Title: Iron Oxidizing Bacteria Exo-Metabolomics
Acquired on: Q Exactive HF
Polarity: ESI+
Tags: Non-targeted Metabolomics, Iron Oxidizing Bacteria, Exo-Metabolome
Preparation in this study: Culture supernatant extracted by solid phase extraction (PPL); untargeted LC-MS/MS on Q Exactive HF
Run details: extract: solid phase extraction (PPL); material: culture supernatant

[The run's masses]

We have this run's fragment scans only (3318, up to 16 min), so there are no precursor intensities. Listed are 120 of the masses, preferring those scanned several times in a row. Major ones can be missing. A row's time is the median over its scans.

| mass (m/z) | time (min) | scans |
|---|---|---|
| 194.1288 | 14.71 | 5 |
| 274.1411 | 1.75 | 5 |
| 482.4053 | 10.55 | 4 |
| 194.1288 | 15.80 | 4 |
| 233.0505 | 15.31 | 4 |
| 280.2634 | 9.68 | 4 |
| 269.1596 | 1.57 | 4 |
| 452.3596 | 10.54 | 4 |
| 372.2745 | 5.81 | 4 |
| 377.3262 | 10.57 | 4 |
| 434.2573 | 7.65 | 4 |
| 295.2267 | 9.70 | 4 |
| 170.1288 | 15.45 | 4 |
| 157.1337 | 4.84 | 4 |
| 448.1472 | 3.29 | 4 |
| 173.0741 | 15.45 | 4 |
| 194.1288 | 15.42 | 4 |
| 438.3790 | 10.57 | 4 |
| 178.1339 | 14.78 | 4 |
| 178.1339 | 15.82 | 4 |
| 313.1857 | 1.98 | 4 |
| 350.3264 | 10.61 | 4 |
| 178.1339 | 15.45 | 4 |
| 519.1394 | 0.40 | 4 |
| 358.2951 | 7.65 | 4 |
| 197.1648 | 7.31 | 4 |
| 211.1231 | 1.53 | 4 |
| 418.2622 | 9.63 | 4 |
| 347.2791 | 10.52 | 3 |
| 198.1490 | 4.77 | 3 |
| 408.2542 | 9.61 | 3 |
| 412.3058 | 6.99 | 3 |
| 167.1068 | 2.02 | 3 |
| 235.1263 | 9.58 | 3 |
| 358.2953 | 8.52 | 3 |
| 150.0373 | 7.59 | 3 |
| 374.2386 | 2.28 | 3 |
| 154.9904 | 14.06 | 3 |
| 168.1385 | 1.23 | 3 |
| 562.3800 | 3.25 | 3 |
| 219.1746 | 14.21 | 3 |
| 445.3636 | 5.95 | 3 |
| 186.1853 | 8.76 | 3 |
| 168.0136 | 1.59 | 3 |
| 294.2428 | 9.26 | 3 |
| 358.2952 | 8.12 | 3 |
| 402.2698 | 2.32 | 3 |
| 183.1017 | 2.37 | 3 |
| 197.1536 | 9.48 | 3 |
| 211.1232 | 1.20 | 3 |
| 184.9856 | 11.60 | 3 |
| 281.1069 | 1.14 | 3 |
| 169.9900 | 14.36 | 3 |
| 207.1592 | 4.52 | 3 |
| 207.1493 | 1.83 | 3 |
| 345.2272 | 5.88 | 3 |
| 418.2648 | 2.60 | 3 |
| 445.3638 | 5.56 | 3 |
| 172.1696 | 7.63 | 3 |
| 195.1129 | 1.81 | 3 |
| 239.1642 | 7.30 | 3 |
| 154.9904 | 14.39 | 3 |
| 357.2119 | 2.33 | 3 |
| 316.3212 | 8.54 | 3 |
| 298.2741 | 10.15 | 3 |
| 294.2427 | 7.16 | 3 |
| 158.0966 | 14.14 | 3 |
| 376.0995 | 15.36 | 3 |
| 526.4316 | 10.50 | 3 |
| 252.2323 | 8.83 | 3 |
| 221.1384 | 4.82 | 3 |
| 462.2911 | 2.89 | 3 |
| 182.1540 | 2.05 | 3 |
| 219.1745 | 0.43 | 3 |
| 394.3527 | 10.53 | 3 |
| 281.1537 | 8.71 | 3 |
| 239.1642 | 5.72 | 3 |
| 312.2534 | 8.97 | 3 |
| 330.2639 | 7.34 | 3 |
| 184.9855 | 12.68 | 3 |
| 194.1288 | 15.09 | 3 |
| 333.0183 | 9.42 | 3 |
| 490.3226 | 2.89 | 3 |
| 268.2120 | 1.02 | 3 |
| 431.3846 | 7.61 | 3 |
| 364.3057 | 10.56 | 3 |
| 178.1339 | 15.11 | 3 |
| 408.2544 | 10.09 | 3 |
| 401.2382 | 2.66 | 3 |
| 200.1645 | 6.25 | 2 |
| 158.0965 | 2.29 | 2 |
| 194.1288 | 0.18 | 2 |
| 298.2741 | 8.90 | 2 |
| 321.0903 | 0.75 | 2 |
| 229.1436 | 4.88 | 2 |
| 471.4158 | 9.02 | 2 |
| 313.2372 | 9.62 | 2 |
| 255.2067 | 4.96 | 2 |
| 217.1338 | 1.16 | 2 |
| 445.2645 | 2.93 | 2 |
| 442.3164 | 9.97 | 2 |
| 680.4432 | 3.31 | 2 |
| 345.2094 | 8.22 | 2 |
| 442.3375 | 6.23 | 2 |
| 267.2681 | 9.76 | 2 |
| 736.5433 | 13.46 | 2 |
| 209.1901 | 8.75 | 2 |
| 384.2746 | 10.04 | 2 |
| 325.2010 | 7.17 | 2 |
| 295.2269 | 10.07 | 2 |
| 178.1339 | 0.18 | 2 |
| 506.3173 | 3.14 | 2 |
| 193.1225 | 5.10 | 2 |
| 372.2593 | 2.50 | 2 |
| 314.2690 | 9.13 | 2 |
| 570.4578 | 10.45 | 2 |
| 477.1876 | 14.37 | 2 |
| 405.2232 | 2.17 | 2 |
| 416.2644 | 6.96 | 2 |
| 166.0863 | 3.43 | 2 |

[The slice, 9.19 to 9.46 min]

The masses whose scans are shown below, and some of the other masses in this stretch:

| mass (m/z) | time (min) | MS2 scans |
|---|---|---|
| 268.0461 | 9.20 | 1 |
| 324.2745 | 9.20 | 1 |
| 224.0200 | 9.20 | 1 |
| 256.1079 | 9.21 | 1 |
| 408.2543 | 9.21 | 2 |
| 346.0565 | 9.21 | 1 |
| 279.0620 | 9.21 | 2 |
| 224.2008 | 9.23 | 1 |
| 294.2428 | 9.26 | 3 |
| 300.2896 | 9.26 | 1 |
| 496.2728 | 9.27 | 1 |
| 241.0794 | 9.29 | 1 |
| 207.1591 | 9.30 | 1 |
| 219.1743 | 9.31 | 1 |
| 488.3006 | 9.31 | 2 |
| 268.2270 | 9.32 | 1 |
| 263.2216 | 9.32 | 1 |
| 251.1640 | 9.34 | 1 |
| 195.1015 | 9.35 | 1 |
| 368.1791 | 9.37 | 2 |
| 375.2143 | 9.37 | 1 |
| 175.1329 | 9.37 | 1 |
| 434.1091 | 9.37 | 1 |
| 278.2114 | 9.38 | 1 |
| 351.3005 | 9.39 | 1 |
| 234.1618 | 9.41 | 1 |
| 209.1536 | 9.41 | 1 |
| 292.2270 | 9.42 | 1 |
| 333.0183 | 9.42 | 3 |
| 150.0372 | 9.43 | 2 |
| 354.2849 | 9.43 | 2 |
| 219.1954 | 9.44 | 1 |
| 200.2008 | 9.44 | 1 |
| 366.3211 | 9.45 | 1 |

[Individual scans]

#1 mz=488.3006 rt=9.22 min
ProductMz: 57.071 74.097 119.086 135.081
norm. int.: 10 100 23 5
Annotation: Formula candidates: C28H42NO6+ 0.89. Under C28H42NO6+: fragment formulas: 135.081 C9H11O+, 119.086 C9H11+, 57.071 C4H9+.

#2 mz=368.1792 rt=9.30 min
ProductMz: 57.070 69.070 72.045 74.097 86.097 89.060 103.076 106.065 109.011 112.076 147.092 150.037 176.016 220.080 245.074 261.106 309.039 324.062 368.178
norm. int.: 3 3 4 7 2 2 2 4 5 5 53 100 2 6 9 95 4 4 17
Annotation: Tentative composition C21H26N3OS+.
Fragment ions:
m/z 368.178 C21H26N3OS+ (precursor)
m/z 261.106 C14H17N2OS+
m/z 245.074 C13H13N2OS+
m/z 220.080 C12H14NOS+
m/z 150.037 C8H8NS+
m/z 147.092 C9H11N2+
m/z 112.076 C6H10NO+
m/z 109.011 C6H5S+
m/z 106.065 C7H8N+
m/z 74.097 C4H12N+
m/z 72.045 C3H6NO+

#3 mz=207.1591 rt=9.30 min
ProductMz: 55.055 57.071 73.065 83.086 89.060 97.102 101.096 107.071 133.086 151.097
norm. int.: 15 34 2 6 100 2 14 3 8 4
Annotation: Likely Triethylene glycol monobutyl ether, CCCCOCCOCCOCCO or a close isomer (C10H22O4, [M+H]+).
Fragment ions:
m/z 151.097 C6H15O4+ (loss of C4H8)
m/z 133.086 C6H13O3+ (loss of C4H10O)
m/z 101.096 C6H13O+
m/z 89.060 C4H9O2+
m/z 83.086 C6H11+
m/z 57.071 C4H9+
m/z 55.055 C4H7+
Structure candidates for C10H22O4 [M+H]+, most likely first:
Triethylene glycol monobutyl ether, CCCCOCCOCCOCCO 46%
none of these 54%

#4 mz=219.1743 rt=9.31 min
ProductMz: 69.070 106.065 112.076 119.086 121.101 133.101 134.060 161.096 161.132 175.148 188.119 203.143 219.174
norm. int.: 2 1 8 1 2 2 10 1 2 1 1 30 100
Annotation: Tentative composition C15H23O+.
Fragment ions:
m/z 219.174 C15H23O+ (precursor)
m/z 203.143 C14H19O+ (loss of CH4)
m/z 161.132 C12H17+ (loss of C3H6O)
m/z 133.101 C10H13+ (loss of C5H10O)
m/z 121.101 C9H13+ (loss of C6H10O)
m/z 119.086 C9H11+
m/z 69.070 C5H9+

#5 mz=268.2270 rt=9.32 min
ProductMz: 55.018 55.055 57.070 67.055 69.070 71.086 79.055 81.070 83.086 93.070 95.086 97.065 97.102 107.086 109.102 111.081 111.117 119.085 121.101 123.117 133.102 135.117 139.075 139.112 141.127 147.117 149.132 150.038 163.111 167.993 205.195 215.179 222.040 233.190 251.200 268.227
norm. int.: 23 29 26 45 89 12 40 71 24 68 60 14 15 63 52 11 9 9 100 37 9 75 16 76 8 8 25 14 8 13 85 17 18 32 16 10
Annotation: Ion formula C16H30NO2+; adduct and structure open.
Fragment ions:
m/z 268.227 C16H30NO2+ (precursor)
m/z 233.190 C16H25O+ (loss of H2O + NH3)
m/z 215.179 C16H23+ (loss of 2 H2O + NH3)
m/z 205.195 C15H25+ (loss of CH5NO2)
m/z 149.132 C11H17+
m/z 147.117 C11H15+
m/z 141.127 C9H17O+
m/z 139.112 C9H15O+
m/z 139.075 C8H11O2+
m/z 135.117 C10H15+
m/z 133.102 C10H13+
m/z 123.117 C9H15+
m/z 121.101 C9H13+
m/z 119.085 C9H11+
m/z 111.117 C8H15+
m/z 111.081 C7H11O+
m/z 109.102 C8H13+
m/z 107.086 C8H11+
m/z 97.102 C7H13+
m/z 97.065 C6H9O+
m/z 95.086 C7H11+
m/z 93.070 C7H9+
m/z 83.086 C6H11+
m/z 81.070 C6H9+
m/z 79.055 C6H7+
m/z 71.086 C5H11+
m/z 69.070 C5H9+
m/z 67.055 C5H7+
m/z 57.070 C4H9+
m/z 55.055 C4H7+
m/z 55.018 C3H3O+

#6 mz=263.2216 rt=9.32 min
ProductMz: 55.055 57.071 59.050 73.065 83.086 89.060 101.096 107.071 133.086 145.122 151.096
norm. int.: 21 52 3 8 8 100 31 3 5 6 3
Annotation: [M+H]+ of C14H30O4; best candidate, uncertain: 1-[2-[2-(2-butoxyethoxy)ethoxy]ethoxy]butane, CCCCOCCOCCOCCOCCCC.
Fragment ions:
m/z 145.122 C8H17O2+
m/z 101.096 C6H13O+
m/z 83.086 C6H11+
m/z 73.065 C4H9O+
m/z 57.071 C4H9+
m/z 55.055 C4H7+
Structure candidates for C14H30O4 [M+H]+, most likely first:
1-[2-[2-(2-butoxyethoxy)ethoxy]ethoxy]butane, CCCCOCCOCCOCCOCCCC 55%
none of these 45%

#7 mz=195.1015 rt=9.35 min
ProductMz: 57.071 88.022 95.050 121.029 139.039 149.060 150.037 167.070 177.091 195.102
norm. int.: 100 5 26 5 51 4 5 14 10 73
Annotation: Ion formula C11H15O3+; adduct and structure open.
Fragment ions:
m/z 195.102 C11H15O3+ (precursor)
m/z 177.091 C11H13O2+ (loss of H2O)
m/z 167.070 C9H11O3+ (loss of C2H4)
m/z 139.039 C7H7O3+ (loss of C4H8)
m/z 121.029 C7H5O2+ (loss of C4H10O)
m/z 95.050 C6H7O+
m/z 57.071 C4H9+

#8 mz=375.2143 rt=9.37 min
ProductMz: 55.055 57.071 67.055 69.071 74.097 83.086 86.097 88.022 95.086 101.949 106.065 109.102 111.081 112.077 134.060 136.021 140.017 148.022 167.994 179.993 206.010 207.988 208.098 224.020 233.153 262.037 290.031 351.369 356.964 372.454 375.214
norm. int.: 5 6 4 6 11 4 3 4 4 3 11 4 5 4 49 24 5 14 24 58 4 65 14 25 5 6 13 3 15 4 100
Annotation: Ion formula C17H36KO6+; adduct and structure open. This ion alone may not settle the call. Some main peaks are unassigned, so the spectrum may be mixed.

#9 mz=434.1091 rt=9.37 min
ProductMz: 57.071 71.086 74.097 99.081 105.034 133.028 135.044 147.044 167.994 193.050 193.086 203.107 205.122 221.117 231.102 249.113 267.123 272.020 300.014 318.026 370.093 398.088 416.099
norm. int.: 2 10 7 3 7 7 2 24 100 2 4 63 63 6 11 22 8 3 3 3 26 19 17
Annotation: Neutral losses: H2O to 416.099, CH2O2 + H2O to 370.093. Formula candidates: C20H20NO10+ 0.88. Under C20H20NO10+: fragment formulas: 416.099 C20H18NO9+, 398.088 C20H16NO8+, 370.093 C19H16NO7+, 249.113 C14H17O4+, 231.102 C14H15O3+, 203.107 C13H15O2+, 193.086 C11H13O3+, 147.044 C9H7O2+, 133.028 C8H5O2+, 105.034 C7H5O+, 74.097 C4H12N+, 71.086 C5H11+.

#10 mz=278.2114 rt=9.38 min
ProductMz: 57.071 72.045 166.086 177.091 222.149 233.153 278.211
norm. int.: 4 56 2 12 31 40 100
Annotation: [M+H]+ of C17H27NO2; best candidate, uncertain: 3,5-ditert-butyl-4-hydroxy-N,N-dimethylbenzamide, CN(C)C(=O)c1cc(C(C)(C)C)c(O)c(C(C)(C)C)c1.
Fragment ions:
m/z 278.211 C17H28NO2+ (precursor)
m/z 233.153 C15H21O2+ (loss of C2H7N)
m/z 222.149 C13H20NO2+ (loss of C4H8)
m/z 177.091 C11H13O2+
m/z 72.045 C3H6NO+
m/z 57.071 C4H9+
Structure candidates for C17H27NO2 [M+H]+, most likely first:
3,5-ditert-butyl-4-hydroxy-N,N-dimethylbenzamide, CN(C)C(=O)c1cc(C(C)(C)C)c(O)c(C(C)(C)C)c1 50%
none of these 50%

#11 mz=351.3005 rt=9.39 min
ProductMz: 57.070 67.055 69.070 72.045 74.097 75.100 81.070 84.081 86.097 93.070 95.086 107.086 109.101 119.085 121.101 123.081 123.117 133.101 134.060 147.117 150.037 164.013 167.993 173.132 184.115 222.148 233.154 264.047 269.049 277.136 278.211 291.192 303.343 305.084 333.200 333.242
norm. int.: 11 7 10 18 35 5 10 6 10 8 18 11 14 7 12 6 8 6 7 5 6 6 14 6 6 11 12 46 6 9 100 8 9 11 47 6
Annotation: By mass alone: 134.060 C8H8NO+, 123.081 C8H11O+, 121.101 C9H13+, 119.085 C9H11+, 109.101 C8H13+, 107.086 C8H11+, 95.086 C7H11+, 93.070 C7H9+, 86.097 C5H12N+, 84.081 C5H10N+, 81.070 C6H9+, 74.097 C4H12N+, 72.045 C3H6NO+, 69.070 C5H9+, 67.055 C5H7+, 57.070 C4H9+.

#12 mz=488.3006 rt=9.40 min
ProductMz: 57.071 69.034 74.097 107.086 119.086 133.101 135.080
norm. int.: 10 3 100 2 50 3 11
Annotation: The ion is best explained as C28H42NO6+.
Fragment ions:
m/z 135.080 C9H11O+
m/z 119.086 C9H11+
m/z 57.071 C4H9+

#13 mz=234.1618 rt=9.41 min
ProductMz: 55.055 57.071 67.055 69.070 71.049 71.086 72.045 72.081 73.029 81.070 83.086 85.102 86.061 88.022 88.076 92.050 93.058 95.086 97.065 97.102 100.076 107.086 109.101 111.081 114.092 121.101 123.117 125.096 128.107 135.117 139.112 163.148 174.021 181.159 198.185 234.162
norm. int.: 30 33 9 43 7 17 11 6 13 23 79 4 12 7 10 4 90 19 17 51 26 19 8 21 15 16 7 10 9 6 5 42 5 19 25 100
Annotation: Tentative composition C12H25ClNO+.
Fragment ions:
m/z 234.162 C12H25ClNO+ (precursor)
m/z 198.185 C12H24NO+ (loss of HCl)
m/z 128.107 C7H14NO+
m/z 125.096 C8H13O+
m/z 123.117 C9H15+
m/z 121.101 C9H13+
m/z 114.092 C6H12NO+
m/z 111.081 C7H11O+
m/z 109.101 C8H13+
m/z 107.086 C8H11+
m/z 100.076 C5H10NO+
m/z 97.102 C7H13+
m/z 97.065 C6H9O+
m/z 95.086 C7H11+
m/z 88.076 C4H10NO+
m/z 86.061 C4H8NO+
m/z 85.102 C6H13+
m/z 83.086 C6H11+
m/z 81.070 C6H9+
m/z 72.081 C4H10N+
m/z 72.045 C3H6NO+
m/z 71.086 C5H11+
m/z 71.049 C4H7O+
m/z 69.070 C5H9+
m/z 67.055 C5H7+
m/z 57.071 C4H9+
m/z 55.055 C4H7+
Structure candidates for C12H24ClNO [M+H]+, most likely first:
12-chlorododecanamide, NC(=O)CCCCCCCCCCCCl 37%
none of these 63%

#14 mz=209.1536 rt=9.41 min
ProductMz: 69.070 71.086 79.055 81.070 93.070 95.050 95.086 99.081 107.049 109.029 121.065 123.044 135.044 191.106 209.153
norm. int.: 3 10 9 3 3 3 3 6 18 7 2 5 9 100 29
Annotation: C13H21O2+; most likely C13H20O2 as [M+H]+. No structure assigned. Some main peaks are unassigned, so the spectrum may be mixed.

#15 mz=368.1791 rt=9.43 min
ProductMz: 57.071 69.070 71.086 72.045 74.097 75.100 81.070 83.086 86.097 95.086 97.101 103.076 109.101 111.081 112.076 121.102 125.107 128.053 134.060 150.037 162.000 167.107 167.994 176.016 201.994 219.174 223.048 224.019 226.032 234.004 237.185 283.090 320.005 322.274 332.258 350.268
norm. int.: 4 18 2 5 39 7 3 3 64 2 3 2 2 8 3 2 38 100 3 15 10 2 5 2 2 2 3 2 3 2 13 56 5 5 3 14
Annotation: Formula candidates: C21H26N3OS+ 0.72. Top candidate: [M+H]+ of C21H25N3OS. Under C21H26N3OS+: fragments: 283.090 C16H15N2OS+, 150.037 C8H8NS+, 128.053 C6H10NS+, 125.107 C7H13N2+, 111.081 C7H11O+, 86.097 C5H12N+, 74.097 C4H12N+, 72.045 C3H6NO+, 69.070 C5H9+, 57.071 C4H9+.

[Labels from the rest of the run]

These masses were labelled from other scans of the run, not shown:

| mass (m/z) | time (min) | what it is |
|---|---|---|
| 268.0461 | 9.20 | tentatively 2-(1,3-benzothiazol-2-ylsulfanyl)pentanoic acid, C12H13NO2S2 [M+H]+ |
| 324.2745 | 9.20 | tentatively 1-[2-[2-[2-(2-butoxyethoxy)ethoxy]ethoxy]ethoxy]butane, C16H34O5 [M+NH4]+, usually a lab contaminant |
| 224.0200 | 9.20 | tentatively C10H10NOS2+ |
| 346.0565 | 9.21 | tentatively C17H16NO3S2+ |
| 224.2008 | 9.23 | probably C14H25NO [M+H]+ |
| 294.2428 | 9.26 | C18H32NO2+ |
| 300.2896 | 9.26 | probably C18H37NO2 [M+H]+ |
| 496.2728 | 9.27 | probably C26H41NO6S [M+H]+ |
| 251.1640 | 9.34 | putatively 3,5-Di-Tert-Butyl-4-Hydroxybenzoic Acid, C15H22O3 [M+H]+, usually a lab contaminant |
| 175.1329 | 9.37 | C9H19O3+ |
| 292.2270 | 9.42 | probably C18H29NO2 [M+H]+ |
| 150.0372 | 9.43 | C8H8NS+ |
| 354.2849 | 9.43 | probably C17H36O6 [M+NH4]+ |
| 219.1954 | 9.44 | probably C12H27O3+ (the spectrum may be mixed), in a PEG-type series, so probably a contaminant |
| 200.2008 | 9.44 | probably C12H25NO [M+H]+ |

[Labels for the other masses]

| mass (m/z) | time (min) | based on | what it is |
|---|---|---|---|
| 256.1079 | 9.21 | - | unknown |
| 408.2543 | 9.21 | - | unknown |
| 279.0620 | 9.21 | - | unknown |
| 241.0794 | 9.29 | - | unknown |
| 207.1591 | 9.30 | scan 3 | likely Triethylene glycol monobutyl ether or an isomer, C10H22O4 [M+H]+, usually a lab contaminant |
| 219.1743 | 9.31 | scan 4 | tentatively C15H23O+ |
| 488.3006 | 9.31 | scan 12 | C28H42NO6+ |
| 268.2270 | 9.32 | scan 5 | C16H30NO2+ |
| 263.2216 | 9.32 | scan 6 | tentatively 1-[2-[2-(2-butoxyethoxy)ethoxy]ethoxy]butane, C14H30O4 [M+H]+, usually a lab contaminant |
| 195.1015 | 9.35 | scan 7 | C11H15O3+ |
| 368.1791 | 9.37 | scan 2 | tentatively C21H26N3OS+ |
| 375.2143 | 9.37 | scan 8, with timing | probably [M+K]+ of the molecule that gives 354.2849 (C17H36O6) |
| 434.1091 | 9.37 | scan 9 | unknown |
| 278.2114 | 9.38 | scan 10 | tentatively 3,5-ditert-butyl-4-hydroxy-N,N-dimethylbenzamide, C17H27NO2 [M+H]+ |
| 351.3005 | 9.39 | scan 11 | unknown |
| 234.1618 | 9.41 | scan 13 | tentatively C12H25ClNO+ |
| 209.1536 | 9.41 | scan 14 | probably C13H20O2 [M+H]+ (the spectrum may be mixed) |
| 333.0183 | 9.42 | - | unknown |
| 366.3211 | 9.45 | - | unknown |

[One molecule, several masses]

- At 9.43 min, 2 masses probably come from one molecule, C17H36O6: 354.2849 [M+NH4]+ and 375.2143 [M+K]+.